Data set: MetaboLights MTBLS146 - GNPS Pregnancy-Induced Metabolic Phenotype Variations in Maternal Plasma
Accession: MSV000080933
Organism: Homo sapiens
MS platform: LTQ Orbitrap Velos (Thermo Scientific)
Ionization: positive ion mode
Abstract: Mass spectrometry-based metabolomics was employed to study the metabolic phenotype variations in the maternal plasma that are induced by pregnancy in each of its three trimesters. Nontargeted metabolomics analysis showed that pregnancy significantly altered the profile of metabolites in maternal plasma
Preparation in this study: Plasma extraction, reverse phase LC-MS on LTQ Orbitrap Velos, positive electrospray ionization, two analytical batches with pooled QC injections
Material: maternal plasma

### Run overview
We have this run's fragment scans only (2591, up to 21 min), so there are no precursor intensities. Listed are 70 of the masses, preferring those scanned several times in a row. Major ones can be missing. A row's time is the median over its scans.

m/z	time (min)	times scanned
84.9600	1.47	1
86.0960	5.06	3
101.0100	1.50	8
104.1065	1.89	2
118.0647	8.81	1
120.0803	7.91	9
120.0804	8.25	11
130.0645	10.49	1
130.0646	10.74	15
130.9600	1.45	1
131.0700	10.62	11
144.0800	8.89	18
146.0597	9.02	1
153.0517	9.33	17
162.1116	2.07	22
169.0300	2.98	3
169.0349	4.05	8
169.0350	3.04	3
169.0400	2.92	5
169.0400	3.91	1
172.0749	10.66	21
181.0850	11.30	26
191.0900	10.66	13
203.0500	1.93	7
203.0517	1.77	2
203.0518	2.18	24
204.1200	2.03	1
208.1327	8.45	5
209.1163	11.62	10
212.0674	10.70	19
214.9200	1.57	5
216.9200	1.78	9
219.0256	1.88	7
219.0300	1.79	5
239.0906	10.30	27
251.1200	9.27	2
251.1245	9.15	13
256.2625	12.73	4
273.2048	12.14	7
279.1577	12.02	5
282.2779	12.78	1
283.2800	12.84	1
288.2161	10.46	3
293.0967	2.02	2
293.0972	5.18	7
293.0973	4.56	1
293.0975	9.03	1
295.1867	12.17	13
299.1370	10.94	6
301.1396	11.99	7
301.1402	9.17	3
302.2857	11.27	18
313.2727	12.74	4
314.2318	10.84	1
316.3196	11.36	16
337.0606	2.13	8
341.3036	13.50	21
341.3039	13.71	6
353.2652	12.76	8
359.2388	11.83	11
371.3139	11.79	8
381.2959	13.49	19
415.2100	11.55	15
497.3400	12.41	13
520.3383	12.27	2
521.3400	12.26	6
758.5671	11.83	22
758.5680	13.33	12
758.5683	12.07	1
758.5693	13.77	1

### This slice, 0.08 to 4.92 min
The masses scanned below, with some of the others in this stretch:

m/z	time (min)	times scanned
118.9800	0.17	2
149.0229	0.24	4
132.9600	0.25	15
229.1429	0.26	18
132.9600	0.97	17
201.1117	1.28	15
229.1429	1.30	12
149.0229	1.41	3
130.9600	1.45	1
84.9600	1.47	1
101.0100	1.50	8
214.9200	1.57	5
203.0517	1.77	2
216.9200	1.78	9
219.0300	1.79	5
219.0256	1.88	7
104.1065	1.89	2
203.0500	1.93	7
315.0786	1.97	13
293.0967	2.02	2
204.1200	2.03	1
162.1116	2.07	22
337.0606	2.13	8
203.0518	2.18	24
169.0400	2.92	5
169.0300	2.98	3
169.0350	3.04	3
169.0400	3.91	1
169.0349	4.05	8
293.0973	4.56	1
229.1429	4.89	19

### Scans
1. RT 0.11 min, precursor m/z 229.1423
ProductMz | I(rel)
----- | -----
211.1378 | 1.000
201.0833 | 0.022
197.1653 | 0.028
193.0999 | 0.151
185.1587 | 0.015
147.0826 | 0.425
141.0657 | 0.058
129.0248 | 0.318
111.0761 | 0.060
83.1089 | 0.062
Best ion formula, uncertain: C12H21O4+. This scan alone may not settle the call. Much of the strong signal is not assigned to this ion.

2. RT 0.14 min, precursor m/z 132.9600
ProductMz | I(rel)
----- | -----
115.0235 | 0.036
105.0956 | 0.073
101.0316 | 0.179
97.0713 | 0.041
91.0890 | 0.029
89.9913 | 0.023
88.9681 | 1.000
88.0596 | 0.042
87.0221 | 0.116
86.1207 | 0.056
Likely inorganic or metal-containing ion. This scan alone may not settle the call.

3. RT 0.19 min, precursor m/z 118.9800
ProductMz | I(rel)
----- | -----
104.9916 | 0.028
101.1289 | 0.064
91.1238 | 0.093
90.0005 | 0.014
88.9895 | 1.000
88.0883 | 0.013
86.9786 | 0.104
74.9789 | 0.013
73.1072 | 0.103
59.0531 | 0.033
Likely inorganic or metal-containing ion. This scan alone may not settle the call.

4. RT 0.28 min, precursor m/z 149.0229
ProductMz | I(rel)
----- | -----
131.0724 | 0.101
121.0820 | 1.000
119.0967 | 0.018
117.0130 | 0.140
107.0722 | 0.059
Best ion formula, uncertain: C8H5O3+. This scan alone may not settle the call. Much of the strong signal is not assigned to this ion.

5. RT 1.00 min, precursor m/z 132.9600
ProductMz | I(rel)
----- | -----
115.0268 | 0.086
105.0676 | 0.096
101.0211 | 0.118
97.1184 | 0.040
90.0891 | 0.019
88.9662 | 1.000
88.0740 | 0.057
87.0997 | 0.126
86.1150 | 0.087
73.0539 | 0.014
Likely inorganic or metal-containing ion. This scan alone may not settle the call.

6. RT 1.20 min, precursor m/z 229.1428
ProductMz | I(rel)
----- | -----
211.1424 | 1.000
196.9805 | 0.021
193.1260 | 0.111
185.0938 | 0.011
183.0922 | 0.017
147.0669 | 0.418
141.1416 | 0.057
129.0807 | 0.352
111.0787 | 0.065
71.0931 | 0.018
Best ion formula, uncertain: C12H21O4+. This scan alone may not settle the call. Much of the strong signal is not assigned to this ion.

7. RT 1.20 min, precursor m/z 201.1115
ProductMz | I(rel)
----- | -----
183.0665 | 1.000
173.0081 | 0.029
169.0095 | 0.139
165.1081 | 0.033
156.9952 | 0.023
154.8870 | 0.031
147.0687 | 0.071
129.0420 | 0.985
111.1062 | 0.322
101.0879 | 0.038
Best ion formula, uncertain: C10H17O4+. This scan alone may not settle the call. Much of the strong signal is not assigned to this ion.

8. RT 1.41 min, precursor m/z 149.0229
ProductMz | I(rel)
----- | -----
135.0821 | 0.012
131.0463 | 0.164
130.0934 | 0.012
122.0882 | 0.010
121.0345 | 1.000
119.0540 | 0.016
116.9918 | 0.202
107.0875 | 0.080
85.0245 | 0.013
Best ion formula, uncertain: C8H5O3+. This scan alone may not settle the call. Much of the strong signal is not assigned to this ion.

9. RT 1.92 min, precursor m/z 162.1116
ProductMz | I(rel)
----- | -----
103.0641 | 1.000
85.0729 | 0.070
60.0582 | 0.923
Best ion formula, uncertain: C7H16NO3+. This scan alone may not settle the call.

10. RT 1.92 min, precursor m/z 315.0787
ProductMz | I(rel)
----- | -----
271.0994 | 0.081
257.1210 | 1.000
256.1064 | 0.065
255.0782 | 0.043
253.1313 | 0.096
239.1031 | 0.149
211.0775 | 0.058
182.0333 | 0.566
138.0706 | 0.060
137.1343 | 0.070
Best ion formula, uncertain: C10H16N2NaO8+. This scan alone may not settle the call. Much of the strong signal is not assigned to this ion.

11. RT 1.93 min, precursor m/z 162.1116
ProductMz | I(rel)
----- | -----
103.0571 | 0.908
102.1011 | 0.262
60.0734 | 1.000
Best ion formula, uncertain: C7H16NO3+. This scan alone may not settle the call. Much of the strong signal is not assigned to this ion.

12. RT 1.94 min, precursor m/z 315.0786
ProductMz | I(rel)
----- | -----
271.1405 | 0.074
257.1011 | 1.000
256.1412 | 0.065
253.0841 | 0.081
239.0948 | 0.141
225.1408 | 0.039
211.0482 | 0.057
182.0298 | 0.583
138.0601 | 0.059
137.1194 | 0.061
Best ion formula, uncertain: C10H16N2NaO8+. This scan alone may not settle the call. Much of the strong signal is not assigned to this ion.

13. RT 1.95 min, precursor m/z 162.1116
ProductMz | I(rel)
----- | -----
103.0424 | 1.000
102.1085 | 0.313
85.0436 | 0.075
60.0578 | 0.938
Best ion formula, uncertain: C7H16NO3+. This scan alone may not settle the call. Much of the strong signal is not assigned to this ion.

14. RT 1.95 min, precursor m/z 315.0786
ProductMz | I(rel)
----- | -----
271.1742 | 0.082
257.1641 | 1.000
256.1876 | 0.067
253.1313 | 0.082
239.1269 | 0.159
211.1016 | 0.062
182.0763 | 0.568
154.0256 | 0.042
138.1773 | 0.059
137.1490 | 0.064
The ion is C10H16N2NaO8+. This scan alone may not settle the call. Much of the strong signal is not assigned to this ion.

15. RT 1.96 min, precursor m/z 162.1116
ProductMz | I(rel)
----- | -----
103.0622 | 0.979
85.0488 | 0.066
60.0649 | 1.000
Best ion formula, uncertain: C7H16NO3+. This scan alone may not settle the call. Much of the strong signal is not assigned to this ion.

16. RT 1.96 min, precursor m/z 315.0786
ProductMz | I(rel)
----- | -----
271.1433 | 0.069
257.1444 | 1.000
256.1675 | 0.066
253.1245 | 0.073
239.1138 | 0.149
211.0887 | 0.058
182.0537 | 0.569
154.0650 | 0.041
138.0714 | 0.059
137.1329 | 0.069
The ion is C10H16N2NaO8+. This scan alone may not settle the call. Much of the strong signal is not assigned to this ion.

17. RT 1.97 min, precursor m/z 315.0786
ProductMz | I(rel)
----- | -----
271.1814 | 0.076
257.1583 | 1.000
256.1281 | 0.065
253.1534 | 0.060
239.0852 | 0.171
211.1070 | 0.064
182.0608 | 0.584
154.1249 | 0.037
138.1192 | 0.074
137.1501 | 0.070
The ion is C10H16N2NaO8+. This scan alone may not settle the call. Much of the strong signal is not assigned to this ion.

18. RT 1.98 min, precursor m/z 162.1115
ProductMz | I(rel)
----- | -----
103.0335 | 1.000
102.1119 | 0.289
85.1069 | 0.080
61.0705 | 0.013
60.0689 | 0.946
Best ion formula, uncertain: C7H16NO3+. This scan alone may not settle the call. Much of the strong signal is not assigned to this ion.

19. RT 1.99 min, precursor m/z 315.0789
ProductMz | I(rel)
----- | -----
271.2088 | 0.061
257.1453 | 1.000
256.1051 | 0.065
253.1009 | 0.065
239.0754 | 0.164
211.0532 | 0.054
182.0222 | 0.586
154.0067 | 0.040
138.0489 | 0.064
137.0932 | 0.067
The ion is C10H16N2NaO8+. This scan alone may not settle the call. Much of the strong signal is not assigned to this ion.

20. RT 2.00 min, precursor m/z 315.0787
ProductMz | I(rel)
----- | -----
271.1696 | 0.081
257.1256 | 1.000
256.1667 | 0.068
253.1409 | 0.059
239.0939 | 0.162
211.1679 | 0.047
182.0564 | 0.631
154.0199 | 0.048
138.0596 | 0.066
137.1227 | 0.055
Best ion formula, uncertain: C10H16N2NaO8+. This scan alone may not settle the call. Much of the strong signal is not assigned to this ion.

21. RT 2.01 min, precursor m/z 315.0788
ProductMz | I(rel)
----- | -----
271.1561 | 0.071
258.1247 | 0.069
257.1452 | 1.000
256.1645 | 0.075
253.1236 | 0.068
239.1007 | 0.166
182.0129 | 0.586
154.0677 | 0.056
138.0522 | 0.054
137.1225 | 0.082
Best ion formula, uncertain: C10H16N2NaO8+. This scan alone may not settle the call. Much of the strong signal is not assigned to this ion.

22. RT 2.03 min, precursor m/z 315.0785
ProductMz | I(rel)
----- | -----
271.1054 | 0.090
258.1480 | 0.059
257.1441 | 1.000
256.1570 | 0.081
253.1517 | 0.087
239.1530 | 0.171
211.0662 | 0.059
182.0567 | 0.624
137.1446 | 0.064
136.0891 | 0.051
Best ion formula, uncertain: C10H16N2NaO8+. This scan alone may not settle the call. Much of the strong signal is not assigned to this ion.

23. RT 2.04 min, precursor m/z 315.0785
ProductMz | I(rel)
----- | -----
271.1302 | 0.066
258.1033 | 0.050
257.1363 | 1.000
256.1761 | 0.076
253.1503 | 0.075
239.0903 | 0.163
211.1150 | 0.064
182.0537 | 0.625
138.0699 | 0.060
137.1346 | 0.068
Best ion formula, uncertain: C10H16N2NaO8+. This scan alone may not settle the call. Much of the strong signal is not assigned to this ion.

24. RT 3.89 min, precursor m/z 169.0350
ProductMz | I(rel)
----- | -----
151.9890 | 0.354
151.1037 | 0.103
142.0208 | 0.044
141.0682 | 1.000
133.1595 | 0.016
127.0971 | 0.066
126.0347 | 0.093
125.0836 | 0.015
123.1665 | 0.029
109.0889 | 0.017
Best ion formula, uncertain: C5H5N4O3+. This scan alone may not settle the call. Much of the strong signal is not assigned to this ion.

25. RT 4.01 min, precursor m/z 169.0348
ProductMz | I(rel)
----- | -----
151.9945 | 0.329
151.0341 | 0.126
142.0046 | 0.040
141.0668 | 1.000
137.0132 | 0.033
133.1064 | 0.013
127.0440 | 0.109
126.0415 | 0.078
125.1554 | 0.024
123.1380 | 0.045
Best ion formula, uncertain: C5H5N4O3+. This scan alone may not settle the call. Much of the strong signal is not assigned to this ion.

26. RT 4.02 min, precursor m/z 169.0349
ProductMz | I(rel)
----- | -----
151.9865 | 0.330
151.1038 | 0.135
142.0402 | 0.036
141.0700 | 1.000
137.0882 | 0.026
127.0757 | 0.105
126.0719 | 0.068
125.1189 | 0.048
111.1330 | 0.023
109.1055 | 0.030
Best ion formula, uncertain: C5H5N4O3+. This scan alone may not settle the call. Much of the strong signal is not assigned to this ion.

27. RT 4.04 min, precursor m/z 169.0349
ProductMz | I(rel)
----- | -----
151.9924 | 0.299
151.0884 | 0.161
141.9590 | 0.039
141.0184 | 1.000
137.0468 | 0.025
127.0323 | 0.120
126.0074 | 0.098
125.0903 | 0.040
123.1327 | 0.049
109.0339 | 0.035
Likely Uric acid, O=c1[nH]c(=O)c2[nH]c(O)nc2[nH]1 or a close isomer (C5H4N4O3, [M+H]+). This scan alone may not settle the call.
Chance of each structure for C5H4N4O3 [M+H]+: Uric acid, O=c1[nH]c(=O)c2[nH]c(O)nc2[nH]1, p=0.16 | something else, p=0.84

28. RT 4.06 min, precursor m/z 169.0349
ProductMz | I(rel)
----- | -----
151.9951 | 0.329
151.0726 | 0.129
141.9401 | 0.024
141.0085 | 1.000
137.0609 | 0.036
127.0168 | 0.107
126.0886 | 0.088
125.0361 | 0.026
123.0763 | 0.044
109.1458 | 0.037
Best ion formula, uncertain: C5H5N4O3+. This scan alone may not settle the call. Much of the strong signal is not assigned to this ion.

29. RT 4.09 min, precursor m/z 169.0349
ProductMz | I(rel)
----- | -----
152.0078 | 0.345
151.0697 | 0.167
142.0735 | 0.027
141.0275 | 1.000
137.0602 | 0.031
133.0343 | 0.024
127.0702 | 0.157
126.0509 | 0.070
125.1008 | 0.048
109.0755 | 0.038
Best ion formula, uncertain: C5H5N4O3+. This scan alone may not settle the call. Much of the strong signal is not assigned to this ion.

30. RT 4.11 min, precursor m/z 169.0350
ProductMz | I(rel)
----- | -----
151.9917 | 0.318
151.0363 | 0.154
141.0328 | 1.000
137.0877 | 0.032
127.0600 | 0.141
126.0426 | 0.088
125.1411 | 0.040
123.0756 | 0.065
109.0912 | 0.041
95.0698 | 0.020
Best ion formula, uncertain: C5H5N4O3+. This scan alone may not settle the call. Much of the strong signal is not assigned to this ion.

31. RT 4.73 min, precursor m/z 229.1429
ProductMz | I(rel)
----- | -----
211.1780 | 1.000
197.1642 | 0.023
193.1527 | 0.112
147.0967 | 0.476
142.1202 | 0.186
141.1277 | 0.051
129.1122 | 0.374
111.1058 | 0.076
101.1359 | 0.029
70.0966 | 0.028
The ion is C12H21O4+. This scan alone may not settle the call. Much of the strong signal is not assigned to this ion.

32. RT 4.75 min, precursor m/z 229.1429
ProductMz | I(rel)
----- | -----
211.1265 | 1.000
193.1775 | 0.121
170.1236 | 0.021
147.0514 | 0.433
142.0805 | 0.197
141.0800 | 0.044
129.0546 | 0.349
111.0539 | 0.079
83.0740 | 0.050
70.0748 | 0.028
Best ion formula, uncertain: C12H21O4+. This scan alone may not settle the call. Much of the strong signal is not assigned to this ion.

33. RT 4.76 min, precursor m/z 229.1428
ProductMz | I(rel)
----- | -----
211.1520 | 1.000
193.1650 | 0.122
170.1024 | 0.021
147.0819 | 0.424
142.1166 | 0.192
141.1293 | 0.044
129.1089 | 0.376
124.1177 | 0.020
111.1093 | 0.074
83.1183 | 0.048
Best ion formula, uncertain: C12H21O4+. This scan alone may not settle the call. Much of the strong signal is not assigned to this ion.

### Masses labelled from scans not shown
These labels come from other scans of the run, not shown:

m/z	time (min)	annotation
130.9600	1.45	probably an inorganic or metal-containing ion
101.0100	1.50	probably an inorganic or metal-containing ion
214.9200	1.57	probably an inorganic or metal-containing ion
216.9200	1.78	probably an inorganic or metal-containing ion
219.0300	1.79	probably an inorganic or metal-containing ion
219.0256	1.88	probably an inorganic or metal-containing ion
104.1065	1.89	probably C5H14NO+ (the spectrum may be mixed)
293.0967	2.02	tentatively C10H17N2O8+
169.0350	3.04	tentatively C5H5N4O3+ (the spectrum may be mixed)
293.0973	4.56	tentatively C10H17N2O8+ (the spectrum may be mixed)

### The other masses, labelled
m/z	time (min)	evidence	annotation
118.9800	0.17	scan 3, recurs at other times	probably an inorganic or metal-containing ion (perhaps background, or a peak's tail)
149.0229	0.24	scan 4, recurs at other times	tentatively C8H5O3+ (the spectrum may be mixed) (perhaps background, or a peak's tail)
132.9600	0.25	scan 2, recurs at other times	probably an inorganic or metal-containing ion (perhaps background, or a peak's tail)
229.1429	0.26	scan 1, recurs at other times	tentatively C12H21O4+ (the spectrum may be mixed) (perhaps background, or a peak's tail)
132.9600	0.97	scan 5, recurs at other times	probably an inorganic or metal-containing ion (perhaps background, or a peak's tail)
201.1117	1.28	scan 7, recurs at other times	tentatively C10H17O4+ (the spectrum may be mixed) (perhaps background, or a peak's tail)
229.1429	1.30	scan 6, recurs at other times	tentatively C12H21O4+ (the spectrum may be mixed) (perhaps background, or a peak's tail)
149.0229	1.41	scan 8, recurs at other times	tentatively C8H5O3+ (the spectrum may be mixed) (perhaps background, or a peak's tail)
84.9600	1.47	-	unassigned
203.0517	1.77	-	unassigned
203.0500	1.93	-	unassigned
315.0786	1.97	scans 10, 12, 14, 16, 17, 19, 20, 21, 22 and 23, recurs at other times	tentatively C10H16N2NaO8+ (the spectrum may be mixed) (perhaps background, or a peak's tail)
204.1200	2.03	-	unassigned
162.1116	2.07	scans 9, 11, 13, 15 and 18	tentatively C7H16NO3+
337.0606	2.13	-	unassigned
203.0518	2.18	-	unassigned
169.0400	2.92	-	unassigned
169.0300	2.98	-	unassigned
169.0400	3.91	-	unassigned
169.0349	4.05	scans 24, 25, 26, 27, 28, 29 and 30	likely Uric acid or an isomer, C5H4N4O3 [M+H]+
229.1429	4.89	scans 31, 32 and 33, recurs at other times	probably C12H21O4+ (the spectrum may be mixed) (perhaps background, or a peak's tail)